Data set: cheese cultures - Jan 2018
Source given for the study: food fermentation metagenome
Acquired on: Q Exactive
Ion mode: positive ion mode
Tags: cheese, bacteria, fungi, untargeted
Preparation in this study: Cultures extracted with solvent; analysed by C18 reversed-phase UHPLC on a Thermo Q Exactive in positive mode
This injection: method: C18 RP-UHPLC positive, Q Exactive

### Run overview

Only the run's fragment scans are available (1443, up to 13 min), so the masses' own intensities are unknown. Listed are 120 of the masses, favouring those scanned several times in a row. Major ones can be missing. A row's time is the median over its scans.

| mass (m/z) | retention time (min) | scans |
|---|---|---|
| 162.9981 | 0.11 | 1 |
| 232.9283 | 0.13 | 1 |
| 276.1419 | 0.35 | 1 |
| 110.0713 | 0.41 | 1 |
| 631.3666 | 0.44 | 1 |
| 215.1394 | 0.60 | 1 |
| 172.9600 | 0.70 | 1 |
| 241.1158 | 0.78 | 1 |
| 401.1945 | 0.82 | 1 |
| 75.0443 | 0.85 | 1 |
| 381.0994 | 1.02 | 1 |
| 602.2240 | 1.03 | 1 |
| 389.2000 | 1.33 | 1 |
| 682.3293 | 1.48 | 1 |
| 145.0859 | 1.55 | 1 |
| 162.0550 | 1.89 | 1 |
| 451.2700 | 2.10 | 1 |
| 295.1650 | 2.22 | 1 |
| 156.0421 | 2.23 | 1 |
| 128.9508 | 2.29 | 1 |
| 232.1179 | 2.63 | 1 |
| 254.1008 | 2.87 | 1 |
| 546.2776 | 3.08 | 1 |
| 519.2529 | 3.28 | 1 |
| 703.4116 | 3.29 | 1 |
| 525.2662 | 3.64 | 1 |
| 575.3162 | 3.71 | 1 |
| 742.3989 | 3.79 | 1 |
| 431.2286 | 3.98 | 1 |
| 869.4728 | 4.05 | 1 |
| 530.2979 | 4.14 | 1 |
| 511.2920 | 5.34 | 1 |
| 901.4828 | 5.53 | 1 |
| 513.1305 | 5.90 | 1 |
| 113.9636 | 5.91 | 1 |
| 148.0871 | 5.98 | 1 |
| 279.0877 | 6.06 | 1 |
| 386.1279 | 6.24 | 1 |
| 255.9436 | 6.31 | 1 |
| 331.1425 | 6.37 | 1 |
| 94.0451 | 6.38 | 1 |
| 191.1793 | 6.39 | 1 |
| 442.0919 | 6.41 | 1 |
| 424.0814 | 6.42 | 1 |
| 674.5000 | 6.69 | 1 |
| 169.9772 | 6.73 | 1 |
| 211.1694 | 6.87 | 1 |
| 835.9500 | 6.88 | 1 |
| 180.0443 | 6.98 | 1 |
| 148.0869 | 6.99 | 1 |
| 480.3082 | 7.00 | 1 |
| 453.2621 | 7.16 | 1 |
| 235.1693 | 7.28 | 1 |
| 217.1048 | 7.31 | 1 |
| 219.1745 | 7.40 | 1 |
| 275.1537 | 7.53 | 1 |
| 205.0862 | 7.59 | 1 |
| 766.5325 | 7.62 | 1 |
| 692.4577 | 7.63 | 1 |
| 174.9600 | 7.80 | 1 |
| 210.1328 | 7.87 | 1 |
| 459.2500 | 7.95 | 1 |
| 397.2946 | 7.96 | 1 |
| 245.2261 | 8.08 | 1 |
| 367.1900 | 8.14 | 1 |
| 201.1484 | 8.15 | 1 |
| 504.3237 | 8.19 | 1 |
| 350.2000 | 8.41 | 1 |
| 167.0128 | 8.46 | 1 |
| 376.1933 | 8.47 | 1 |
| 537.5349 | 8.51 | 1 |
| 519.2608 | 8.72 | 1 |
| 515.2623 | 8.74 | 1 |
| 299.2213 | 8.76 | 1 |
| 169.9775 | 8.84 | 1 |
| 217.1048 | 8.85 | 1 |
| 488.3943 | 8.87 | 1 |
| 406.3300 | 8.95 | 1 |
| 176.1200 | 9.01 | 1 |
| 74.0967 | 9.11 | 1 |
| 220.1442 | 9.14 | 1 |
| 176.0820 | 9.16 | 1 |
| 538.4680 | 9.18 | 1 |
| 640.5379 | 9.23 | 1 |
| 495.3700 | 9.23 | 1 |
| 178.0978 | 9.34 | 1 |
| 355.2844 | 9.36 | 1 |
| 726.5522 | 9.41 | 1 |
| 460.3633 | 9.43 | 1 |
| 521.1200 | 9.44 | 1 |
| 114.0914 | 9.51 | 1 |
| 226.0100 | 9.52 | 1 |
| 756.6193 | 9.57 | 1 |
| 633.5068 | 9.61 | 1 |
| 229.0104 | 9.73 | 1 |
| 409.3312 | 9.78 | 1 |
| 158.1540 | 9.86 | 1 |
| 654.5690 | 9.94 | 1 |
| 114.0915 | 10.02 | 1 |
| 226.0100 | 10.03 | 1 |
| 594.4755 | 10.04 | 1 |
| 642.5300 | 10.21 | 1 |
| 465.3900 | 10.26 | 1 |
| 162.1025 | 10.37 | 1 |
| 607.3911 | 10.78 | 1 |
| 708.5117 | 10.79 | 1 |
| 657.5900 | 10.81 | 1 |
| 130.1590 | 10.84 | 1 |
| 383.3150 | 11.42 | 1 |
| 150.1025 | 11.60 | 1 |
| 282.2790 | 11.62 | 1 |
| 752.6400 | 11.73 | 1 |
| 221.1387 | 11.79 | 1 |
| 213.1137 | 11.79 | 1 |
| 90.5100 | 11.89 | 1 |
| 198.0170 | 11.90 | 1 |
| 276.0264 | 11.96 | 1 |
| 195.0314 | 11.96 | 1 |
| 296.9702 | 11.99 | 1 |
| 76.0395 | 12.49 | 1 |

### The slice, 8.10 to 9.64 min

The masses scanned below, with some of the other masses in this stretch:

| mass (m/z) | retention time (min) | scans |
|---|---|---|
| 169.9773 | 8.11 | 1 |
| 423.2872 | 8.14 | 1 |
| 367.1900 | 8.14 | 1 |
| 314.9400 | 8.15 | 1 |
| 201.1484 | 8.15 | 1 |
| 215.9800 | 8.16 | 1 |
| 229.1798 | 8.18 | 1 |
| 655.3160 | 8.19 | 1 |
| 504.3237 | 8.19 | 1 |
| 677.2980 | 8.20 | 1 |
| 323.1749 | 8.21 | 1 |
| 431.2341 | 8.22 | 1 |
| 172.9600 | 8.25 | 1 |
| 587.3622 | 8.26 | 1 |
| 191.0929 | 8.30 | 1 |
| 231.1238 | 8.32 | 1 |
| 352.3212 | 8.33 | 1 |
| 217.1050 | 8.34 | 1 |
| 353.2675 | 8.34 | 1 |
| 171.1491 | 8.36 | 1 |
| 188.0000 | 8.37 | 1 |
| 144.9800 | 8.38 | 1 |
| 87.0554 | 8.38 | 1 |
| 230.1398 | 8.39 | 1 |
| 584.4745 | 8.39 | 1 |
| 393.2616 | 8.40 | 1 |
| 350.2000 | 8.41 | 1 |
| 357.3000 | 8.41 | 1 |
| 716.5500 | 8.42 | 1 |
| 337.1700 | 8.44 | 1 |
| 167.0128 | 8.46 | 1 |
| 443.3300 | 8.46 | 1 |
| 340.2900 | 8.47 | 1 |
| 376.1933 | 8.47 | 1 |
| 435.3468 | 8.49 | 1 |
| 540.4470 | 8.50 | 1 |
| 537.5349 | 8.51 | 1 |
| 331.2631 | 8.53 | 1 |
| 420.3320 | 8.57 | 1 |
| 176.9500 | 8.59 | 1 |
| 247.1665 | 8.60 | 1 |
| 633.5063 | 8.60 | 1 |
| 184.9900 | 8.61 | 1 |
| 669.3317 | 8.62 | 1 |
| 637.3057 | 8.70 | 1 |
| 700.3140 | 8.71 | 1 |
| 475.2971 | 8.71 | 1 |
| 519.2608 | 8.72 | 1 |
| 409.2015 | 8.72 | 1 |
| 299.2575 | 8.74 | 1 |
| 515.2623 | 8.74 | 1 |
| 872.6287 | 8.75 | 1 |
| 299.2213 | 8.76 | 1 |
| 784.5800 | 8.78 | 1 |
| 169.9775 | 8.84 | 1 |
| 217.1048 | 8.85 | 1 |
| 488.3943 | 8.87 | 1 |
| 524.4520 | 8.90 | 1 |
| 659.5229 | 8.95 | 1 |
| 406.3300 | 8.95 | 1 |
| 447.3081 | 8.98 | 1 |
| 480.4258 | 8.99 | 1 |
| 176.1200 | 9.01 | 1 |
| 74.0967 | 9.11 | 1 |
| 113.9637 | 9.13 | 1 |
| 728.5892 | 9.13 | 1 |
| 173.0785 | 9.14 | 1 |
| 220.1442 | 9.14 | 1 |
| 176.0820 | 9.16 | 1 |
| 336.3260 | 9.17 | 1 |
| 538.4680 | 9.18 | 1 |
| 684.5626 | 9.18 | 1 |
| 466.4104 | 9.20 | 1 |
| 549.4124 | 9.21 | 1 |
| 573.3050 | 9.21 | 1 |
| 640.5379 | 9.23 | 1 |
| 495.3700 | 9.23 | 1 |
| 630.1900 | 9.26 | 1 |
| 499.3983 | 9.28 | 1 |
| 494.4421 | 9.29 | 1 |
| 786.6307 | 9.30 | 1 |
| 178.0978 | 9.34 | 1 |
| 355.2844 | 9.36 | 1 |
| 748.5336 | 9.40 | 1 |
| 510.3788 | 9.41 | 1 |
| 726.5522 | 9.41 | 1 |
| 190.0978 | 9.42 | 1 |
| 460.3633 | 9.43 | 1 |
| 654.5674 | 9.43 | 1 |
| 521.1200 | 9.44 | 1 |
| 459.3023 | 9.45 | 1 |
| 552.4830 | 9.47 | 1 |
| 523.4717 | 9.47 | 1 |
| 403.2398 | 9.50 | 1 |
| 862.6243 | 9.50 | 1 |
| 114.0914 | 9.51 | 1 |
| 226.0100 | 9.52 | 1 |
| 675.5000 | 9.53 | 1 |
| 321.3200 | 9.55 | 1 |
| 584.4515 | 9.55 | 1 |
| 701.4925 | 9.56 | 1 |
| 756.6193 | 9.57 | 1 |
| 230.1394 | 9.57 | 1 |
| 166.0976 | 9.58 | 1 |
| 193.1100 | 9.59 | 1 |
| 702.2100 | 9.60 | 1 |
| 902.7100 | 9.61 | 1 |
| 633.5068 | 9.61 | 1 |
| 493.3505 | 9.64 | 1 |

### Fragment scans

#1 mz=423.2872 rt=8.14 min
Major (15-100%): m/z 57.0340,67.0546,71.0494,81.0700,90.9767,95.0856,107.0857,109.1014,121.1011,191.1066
Tentative formulas, best first: C21H44O6P+ 0.66. The first would be C21H43O6P as [M+H]+. If C21H44O6P+: assigned product ions: 191.1066 C12H15O2+, 121.1011 C9H13+, 109.1014 C8H13+, 95.0856 C7H11+, 81.0700 C6H9+, 71.0494 C4H7O+.

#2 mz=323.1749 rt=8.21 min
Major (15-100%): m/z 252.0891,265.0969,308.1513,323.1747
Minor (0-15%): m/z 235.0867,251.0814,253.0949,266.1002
Assigned product ions: 265.0969 C16H13N2O2+, 251.0814 C15H11N2O2+. Tentatively 1-(methylamino)-4-(pentylamino)anthracene-9,10-dione, CCCCCNc1ccc(NC)c2c1C(=O)c1ccccc1C2=O or a related isomer (C20H22N2O2, [M+H]+). Class: Anthracenes.
Structure candidates for C20H22N2O2 [M+H]+, most likely first:
- 0.13 1-(methylamino)-4-(pentylamino)anthracene-9,10-dione, CCCCCNc1ccc(NC)c2c1C(=O)c1ccccc1C2=O
- 0.87 other

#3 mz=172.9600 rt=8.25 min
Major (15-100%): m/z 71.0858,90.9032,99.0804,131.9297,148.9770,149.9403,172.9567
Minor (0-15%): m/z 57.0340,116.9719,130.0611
Likely inorganic or metal-containing ion.

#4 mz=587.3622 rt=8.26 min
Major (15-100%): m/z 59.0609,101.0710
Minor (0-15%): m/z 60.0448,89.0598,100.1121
By mass alone: 101.0710 C4H9N2O+, 60.0448 C2H6NO+, 59.0609 C2H7N2+.

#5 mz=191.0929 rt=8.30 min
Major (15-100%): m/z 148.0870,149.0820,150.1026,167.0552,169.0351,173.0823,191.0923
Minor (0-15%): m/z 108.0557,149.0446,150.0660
Losses from the precursor: H2O to 173.0823, C2H2O to 149.0820, HNCO to 148.0870. Fragment formulas: 173.0823 C9H9N4+, 149.0820 C7H9N4+, 148.0870 C8H10N3+. C9H11N4O+; most likely C9H10N4O as [M+H]+. No structure assigned.

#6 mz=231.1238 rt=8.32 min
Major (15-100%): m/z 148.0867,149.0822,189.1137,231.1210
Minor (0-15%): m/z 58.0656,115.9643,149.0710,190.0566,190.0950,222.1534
Losses from the precursor: C2H2O to 189.1137. Tentative formulas, best first: C12H15N4O+ 0.83. The first would be C12H14N4O as [M+H]+. If C12H15N4O+: assigned ions: 189.1137 C10H13N4+, 149.0822 C7H9N4+, 148.0867 C8H10N3+.

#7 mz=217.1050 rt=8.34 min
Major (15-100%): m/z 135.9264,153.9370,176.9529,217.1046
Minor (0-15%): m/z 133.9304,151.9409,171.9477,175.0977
Likely inorganic or metal-containing ion. This scan alone may not settle the call.

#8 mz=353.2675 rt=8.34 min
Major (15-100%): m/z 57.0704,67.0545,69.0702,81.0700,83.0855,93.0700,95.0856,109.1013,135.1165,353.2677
Composition C21H37O4+; not identified further. This scan alone may not settle the call.

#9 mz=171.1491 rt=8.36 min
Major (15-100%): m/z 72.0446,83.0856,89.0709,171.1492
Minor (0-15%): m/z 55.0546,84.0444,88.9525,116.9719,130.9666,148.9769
Fragments: 89.0709 C3H9N2O+, 84.0444 C4H6NO+, 83.0856 C6H11+, 72.0446 C3H6NO+. [M+H]+ of C9H18N2O; best candidate, uncertain: 3-Cyclohexyl-1,1-dimethylurea, CN(C)C(=O)NC1CCCCC1.
Structure candidates for C9H18N2O [M+H]+, most likely first:
- 0.58 3-Cyclohexyl-1,1-dimethylurea, CN(C)C(=O)NC1CCCCC1
- 0.42 other

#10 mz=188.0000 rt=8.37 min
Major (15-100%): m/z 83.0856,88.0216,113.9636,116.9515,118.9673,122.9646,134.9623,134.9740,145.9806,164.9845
Likely inorganic or metal-containing ion.

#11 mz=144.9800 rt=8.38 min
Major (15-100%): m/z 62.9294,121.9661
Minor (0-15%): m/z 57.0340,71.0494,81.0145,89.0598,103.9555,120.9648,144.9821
Likely inorganic or metal-containing ion. This scan alone may not settle the call.

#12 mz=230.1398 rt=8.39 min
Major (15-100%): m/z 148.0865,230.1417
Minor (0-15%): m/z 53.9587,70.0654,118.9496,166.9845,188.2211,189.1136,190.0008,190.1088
By mass alone: 148.0865 C8H10N3+, 70.0654 C4H8N+. Possible markers: 70.0654 (proline immonium). Tentative formulas, best first: C12H16N5+ 0.18.

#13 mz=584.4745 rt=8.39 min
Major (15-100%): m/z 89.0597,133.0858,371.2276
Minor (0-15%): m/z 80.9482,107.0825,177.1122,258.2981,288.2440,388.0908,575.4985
Assigned ions: 371.2276 C16H35O9+, 133.0858 C6H13O3+, 89.0597 C4H9O2+. Tentatively CCCCCCCCCCCCCCOCCOCCOCCOCCOCCOCCOCCOCCO or a related isomer (C30H62O9, [M+NH4]+). Class: Organooxygen compounds.

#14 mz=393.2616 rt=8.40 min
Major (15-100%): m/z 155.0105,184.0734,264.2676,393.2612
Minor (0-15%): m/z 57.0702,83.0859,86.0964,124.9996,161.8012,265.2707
By mass alone: 86.0964 C5H12N+, 83.0859 C6H11+, 57.0702 C4H9+.

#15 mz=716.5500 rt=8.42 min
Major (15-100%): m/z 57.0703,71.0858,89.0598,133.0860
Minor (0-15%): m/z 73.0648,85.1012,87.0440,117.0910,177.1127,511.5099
Tentatively CCCCCCCCCCCCCCOCCOCCOCCOCCOCCOCCOCCOCCOCCOCCOCCO or a related isomer (C36H74O12, [M+NH4]+). Class: Organooxygen compounds.

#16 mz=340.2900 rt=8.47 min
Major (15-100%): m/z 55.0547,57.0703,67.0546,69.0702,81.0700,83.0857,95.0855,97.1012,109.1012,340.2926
By mass alone: 97.1012 C7H13+, 95.0855 C7H11+, 83.0857 C6H11+, 81.0700 C6H9+, 69.0702 C5H9+.

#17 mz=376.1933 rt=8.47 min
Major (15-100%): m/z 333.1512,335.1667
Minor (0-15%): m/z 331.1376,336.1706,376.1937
Tentative formulas, best first: C21H30NO3S+ 0.57. The first would be C21H29NO3S as [M+H]+. If C21H30NO3S+: assigned product ions: 335.1667 C19H27O3S+, 333.1512 C19H25O3S+, 331.1376 C19H23O3S+.

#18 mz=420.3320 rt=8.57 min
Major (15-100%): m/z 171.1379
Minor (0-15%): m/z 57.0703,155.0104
Peaks explained: 171.1379 C10H19O2+, 57.0703 C4H9+. Likely Triethylene glycol bis(2-ethylhexanoate), CCCCC(CC)C(=O)OCCOCCOCCOC(=O)C(CC)CCCC (C22H42O6, [M+NH4]+).
Structure candidates for C22H42O6 [M+NH4]+, most likely first:
- 0.76 Triethylene glycol bis(2-ethylhexanoate), CCCCC(CC)C(=O)OCCOCCOCCOC(=O)C(CC)CCCC
- 0.24 other

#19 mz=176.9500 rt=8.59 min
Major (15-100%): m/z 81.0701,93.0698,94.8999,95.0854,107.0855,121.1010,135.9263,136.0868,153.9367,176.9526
Not annotated.

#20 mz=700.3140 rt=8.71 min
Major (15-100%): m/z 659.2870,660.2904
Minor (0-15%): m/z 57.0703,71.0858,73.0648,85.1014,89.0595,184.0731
By mass alone: 89.0595 C4H9O2+, 85.1014 C6H13+, 71.0858 C5H11+, 57.0703 C4H9+.

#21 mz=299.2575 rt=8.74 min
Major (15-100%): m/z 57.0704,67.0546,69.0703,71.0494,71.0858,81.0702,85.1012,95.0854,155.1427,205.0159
Peaks explained: 71.0858 C5H11+, 71.0494 C4H7O+. C18H35O3+; most likely C18H34O3 as [M+H]+. No structure assigned.

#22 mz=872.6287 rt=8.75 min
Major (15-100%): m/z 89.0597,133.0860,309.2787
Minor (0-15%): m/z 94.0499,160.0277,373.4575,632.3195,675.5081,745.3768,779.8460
Peaks explained: 309.2787 C20H37O2+, 133.0860 C6H13O3+, 89.0597 C4H9O2+. C44H90NO15+; most likely C44H86O15 as [M+NH4]+. No structure assigned.
Structure candidates for C44H86O15 [M+NH4]+, most likely first:
- 0.20 CCCCCCCCC=CCCCCCCCC(=O)OCCOCCOCCOCCOCCOCCOCCOCCOCCOCCOCCOCCOCCO (in silico)
- 0.80 other

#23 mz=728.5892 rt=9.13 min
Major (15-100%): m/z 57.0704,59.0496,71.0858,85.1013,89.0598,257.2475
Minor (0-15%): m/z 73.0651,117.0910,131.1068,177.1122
Assigned ions: 257.2475 C16H33O2+, 85.1013 C6H13+, 71.0858 C5H11+, 57.0704 C4H9+. Tentatively CCCCCCCCCCCCCCCCCCOCCOCCOCCOCCOCCOCCOCCOCCOCCOCCO or a related isomer (C38H78O11, [M+NH4]+). Class: Organooxygen compounds.

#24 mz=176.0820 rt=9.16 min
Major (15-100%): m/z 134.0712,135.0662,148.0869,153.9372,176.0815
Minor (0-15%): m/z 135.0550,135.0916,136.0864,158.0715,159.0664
Losses from the precursor: H2O to 158.0715, CO to 148.0869, C2H2O to 134.0712. Assigned product ions: 158.0715 C9H8N3+, 148.0869 C8H10N3+, 135.0550 C7H7N2O+, 134.0712 C7H8N3+. Composition C9H10N3O+; not identified further.

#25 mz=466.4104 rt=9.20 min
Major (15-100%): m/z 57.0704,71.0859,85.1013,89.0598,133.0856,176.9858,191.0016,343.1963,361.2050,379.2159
Peaks explained: 85.1013 C6H13+, 71.0859 C5H11+, 57.0704 C4H9+. C25H56NO6+; most likely C25H52O6 as [M+NH4]+. No structure assigned.
Structure candidates for C25H52O6 [M+NH4]+, most likely first:
- 0.38 CCCCCCCCCCCCCCCOCCOCCOCCOCCOCCO
- 0.03 CCCCCCCCOCCOCCOCCOCCOCCOCCCCCCC
- 0.59 other

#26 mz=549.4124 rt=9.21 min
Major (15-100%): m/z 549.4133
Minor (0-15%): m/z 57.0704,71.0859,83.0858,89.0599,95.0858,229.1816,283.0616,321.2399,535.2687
By mass alone: 95.0858 C7H11+, 89.0599 C4H9O2+, 83.0858 C6H11+, 71.0859 C5H11+, 57.0704 C4H9+. Possible markers: 89.0599 (polyethylene glycol unit).

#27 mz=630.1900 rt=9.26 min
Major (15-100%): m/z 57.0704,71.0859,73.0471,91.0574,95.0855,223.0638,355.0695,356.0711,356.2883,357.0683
By mass alone: 95.0855 C7H11+, 71.0859 C5H11+, 57.0704 C4H9+.

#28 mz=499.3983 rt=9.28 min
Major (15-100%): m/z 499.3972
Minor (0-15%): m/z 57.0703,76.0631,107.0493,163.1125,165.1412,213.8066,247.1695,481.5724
C27H56NaO6+; most likely C27H56O6 as [M+Na]+. No structure assigned. Class: Organooxygen compounds. Another ion of the same compound would help confirm this.

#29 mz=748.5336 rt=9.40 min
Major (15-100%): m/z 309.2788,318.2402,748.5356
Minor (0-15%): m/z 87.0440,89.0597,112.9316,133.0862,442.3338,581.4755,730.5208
Tentative composition C41H75NNaO9+. Another ion of the same compound would help confirm this.

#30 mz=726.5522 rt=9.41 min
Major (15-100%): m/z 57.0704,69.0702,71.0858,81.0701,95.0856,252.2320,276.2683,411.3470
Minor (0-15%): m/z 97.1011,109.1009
Assigned product ions: 411.3470 C25H47O4+, 276.2683 C19H34N+, 252.2320 C16H30NO+, 95.0856 C7H11+. Tentative composition C41H76NO9+.
Structure candidates, most likely first:
- 0.05 Cordycerebroside B, CCCCCCCCCCCCC=CC(O)C(=O)NC(COC1OC(CO)C(O)C(O)C1O)C(O)C=CCC(CC)CC=C(C)CCCCCC as [M+H]+
- 0.03 CC(CCC(=O)O)CC(C)CC(C)C(=O)C=C(O)C(C)CC(C)CC=CC(C)C(O)C(C)C(O)CC1CC(C)C(C2CCC(C)(C(C)O)O2)O1 as [M+NH4]+
- 0.92 other

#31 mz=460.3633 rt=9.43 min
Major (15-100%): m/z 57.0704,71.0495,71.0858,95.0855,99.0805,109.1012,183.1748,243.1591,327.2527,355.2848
Assigned product ions: 355.2848 C21H39O4+, 327.2527 C19H35O4+, 243.1591 C13H23O4+. Tentative composition C25H50NO6+.

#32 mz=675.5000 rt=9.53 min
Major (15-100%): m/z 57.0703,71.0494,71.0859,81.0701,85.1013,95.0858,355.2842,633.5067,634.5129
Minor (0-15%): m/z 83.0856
By mass alone: 95.0858 C7H11+, 85.1013 C6H13+, 71.0859 C5H11+, 71.0494 C4H7O+, 57.0703 C4H9+.

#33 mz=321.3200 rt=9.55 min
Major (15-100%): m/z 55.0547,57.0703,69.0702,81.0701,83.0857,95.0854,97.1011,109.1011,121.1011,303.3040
By mass alone: 97.1011 C7H13+, 95.0854 C7H11+, 83.0857 C6H11+, 81.0701 C6H9+, 69.0702 C5H9+.

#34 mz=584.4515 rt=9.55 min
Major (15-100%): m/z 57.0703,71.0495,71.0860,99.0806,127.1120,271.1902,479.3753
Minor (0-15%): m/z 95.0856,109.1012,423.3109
Tentative formulas, best first: C33H62NO7+ 0.86. If C33H62NO7+: peaks explained: 271.1902 C15H27O4+, 127.1120 C8H15O+, 99.0806 C6H11O+, 71.0860 C5H11+, 71.0495 C4H7O+, 57.0703 C4H9+.

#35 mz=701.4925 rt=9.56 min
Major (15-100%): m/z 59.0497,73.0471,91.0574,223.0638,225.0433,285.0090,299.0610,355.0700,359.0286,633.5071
Likely siloxane background ion.

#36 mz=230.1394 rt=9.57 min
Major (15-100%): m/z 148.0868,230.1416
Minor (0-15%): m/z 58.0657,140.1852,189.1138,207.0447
By mass alone: 148.0868 C8H10N3+, 58.0657 C3H8N+. Tentative formulas, best first: C12H16N5+ 0.12.

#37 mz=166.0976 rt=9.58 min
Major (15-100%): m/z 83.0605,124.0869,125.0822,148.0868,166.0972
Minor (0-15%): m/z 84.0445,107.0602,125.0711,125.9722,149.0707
Losses from the precursor: H2O to 148.0868, C2H2O to 124.0869. C8H12N3O+; most likely C8H11N3O as [M+H]+. No structure assigned.
Structure candidates for C8H11N3O [M+H]+, most likely first:
- 0.09 N-(2,5-dimethylpyrimidin-4-yl)acetamide, CC(=O)Nc1nc(C)ncc1C (in silico)
- 0.04 CC(=O)Nc1cnc(C)nc1C (in silico)
- 0.04 CC(=O)Nc1nc(C)cnc1C (in silico)
- 0.83 other

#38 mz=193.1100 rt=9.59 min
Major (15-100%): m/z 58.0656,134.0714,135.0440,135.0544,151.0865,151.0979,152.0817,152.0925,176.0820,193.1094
By mass alone: 152.0817 C7H10N3O+, 151.0979 C7H11N4+, 151.0865 C8H11N2O+, 134.0714 C7H8N3+, 58.0656 C3H8N+.

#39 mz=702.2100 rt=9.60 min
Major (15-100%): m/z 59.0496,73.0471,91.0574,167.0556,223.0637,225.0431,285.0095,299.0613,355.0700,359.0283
Likely siloxane background ion.

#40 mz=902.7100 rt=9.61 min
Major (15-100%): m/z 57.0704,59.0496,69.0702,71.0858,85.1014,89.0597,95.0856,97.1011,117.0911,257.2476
By mass alone: 89.0597 C4H9O2+, 85.1014 C6H13+, 71.0858 C5H11+, 59.0496 C3H7O+, 57.0704 C4H9+. Possible markers: 89.0597 (polyethylene glycol unit).

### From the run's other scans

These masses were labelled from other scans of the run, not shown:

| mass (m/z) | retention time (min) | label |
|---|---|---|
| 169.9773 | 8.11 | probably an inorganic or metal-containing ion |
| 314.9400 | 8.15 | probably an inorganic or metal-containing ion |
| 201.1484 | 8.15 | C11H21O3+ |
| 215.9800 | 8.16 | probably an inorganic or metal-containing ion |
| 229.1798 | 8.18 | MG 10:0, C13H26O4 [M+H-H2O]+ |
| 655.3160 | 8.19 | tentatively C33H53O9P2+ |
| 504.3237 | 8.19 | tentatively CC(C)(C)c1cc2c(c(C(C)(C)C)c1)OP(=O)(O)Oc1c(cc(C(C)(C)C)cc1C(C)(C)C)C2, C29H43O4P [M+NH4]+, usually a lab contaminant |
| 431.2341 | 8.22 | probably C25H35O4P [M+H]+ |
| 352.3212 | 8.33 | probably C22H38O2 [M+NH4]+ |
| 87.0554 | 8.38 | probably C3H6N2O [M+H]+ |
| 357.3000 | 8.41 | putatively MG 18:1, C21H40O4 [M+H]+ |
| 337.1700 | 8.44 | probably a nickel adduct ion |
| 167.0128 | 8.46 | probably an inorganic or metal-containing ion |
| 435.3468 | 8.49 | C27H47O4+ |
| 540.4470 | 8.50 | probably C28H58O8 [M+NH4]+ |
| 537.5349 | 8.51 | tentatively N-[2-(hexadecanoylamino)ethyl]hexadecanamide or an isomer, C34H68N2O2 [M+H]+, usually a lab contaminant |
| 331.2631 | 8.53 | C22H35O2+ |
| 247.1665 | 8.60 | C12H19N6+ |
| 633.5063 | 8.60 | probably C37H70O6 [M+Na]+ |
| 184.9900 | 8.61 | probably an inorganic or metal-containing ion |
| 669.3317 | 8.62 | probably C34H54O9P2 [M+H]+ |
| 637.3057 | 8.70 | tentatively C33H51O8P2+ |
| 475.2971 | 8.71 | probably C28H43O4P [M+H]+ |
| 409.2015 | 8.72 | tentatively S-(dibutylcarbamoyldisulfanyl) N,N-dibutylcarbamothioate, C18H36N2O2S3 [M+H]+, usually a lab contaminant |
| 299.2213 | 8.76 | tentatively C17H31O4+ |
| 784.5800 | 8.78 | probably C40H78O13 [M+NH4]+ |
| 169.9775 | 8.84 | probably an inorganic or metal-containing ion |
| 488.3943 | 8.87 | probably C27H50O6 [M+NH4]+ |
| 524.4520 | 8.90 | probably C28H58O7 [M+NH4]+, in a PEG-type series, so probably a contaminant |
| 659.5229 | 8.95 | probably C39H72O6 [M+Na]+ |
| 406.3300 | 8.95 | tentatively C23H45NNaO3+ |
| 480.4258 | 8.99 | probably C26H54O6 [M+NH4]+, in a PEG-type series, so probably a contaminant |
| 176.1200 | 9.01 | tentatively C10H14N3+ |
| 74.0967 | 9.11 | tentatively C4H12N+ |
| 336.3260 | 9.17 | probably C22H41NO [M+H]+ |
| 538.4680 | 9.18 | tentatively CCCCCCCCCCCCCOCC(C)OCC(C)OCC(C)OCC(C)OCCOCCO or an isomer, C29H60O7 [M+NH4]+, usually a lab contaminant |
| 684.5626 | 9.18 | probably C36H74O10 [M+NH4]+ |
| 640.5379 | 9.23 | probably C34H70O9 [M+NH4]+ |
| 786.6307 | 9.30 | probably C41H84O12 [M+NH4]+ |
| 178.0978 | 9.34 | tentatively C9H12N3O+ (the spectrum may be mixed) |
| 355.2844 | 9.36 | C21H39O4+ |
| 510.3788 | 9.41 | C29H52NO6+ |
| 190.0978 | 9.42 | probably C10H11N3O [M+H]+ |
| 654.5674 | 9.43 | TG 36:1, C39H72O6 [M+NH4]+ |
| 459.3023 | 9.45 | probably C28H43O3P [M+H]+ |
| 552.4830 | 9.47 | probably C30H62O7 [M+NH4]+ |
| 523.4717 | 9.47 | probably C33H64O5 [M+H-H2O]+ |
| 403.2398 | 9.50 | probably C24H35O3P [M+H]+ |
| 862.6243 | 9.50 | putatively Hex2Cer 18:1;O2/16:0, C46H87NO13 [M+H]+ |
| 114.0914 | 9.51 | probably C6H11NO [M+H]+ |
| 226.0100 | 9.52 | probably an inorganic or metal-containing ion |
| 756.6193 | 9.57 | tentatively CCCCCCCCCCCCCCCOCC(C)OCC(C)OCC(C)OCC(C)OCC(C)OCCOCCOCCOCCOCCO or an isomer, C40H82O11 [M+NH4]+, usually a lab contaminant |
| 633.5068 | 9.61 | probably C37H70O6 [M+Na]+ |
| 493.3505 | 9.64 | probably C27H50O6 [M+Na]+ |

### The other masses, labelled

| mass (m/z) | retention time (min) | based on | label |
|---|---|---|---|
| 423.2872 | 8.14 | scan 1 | unknown |
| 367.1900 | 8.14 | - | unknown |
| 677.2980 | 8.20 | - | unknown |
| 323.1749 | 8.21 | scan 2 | tentatively 1-(methylamino)-4-(pentylamino)anthracene-9,10-dione or an isomer, C20H22N2O2 [M+H]+ |
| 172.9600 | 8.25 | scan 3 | probably an inorganic or metal-containing ion |
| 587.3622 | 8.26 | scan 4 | unknown |
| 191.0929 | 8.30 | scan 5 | probably C9H10N4O [M+H]+ |
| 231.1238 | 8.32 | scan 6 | unknown |
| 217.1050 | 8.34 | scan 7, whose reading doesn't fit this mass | unknown |
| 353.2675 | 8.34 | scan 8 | probably C21H37O4+ |
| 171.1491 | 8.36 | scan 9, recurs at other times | tentatively 3-Cyclohexyl-1,1-dimethylurea, C9H18N2O [M+H]+ (perhaps background, or a peak's tail) |
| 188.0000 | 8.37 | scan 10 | probably an inorganic or metal-containing ion |
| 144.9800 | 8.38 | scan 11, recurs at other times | probably an inorganic or metal-containing ion (perhaps background, or a peak's tail) |
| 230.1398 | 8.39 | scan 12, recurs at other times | unknown (perhaps background, or a peak's tail) |
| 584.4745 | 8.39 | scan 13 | tentatively CCCCCCCCCCCCCCOCCOCCOCCOCCOCCOCCOCCOCCO or an isomer, C30H62O9 [M+NH4]+, usually a lab contaminant |
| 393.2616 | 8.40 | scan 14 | unknown |
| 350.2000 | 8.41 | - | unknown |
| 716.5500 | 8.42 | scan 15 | tentatively CCCCCCCCCCCCCCOCCOCCOCCOCCOCCOCCOCCOCCOCCOCCOCCO or an isomer, C36H74O12 [M+NH4]+, usually a lab contaminant |
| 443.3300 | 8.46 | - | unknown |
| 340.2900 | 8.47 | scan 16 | unknown |
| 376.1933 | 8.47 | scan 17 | unknown |
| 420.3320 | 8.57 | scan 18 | likely Triethylene glycol bis(2-ethylhexanoate), C22H42O6 [M+NH4]+, usually a lab contaminant |
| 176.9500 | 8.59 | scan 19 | unknown |
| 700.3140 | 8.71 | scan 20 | unknown |
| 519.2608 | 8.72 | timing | probably [M+2Na-H]+ of the molecule that gives 475.2971 (C28H43O4P) |
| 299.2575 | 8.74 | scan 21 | probably C18H34O3 [M+H]+ |
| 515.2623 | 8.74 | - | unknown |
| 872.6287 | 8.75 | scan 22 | probably C44H86O15 [M+NH4]+ |
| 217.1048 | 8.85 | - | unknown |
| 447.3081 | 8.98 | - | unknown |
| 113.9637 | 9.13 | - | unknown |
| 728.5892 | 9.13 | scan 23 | tentatively CCCCCCCCCCCCCCCCCCOCCOCCOCCOCCOCCOCCOCCOCCOCCOCCO or an isomer, C38H78O11 [M+NH4]+, usually a lab contaminant |
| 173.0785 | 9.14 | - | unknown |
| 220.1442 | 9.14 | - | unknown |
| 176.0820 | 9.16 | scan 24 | probably C9H10N3O+ |
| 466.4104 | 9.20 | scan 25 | probably C25H52O6 [M+NH4]+ |
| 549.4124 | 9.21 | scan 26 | unknown |
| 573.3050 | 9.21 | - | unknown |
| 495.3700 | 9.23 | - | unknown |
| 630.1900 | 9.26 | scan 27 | unknown |
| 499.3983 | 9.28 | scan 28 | probably C27H56O6 [M+Na]+ |
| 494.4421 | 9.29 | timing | probably [M+NH4]+ of the molecule that gives 499.3983 (C27H56O6) |
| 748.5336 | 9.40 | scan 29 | tentatively C41H75NNaO9+ |
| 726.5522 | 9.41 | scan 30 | tentatively C41H76NO9+ |
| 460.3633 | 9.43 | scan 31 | tentatively C25H50NO6+ |
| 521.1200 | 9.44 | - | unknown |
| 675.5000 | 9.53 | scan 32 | unknown |
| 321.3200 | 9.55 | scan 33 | unknown |
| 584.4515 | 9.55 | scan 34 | unknown |
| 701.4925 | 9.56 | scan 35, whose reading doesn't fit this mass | unknown |
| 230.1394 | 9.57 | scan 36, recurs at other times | unknown (perhaps background, or a peak's tail) |
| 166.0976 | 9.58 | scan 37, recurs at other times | probably C8H11N3O [M+H]+ (perhaps background, or a peak's tail) |
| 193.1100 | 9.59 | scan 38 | unknown |
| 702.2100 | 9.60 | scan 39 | probably a siloxane background ion |
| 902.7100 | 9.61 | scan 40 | unknown |

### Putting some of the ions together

- At 8.71 min, 2 masses probably come from one molecule, C28H43O4P: 475.2971 [M+H]+ and 519.2608 [M+2Na-H]+.
- At 9.28 min, 2 masses probably come from one molecule, C27H56O6: 499.3983 [M+Na]+ and 494.4421 [M+NH4]+.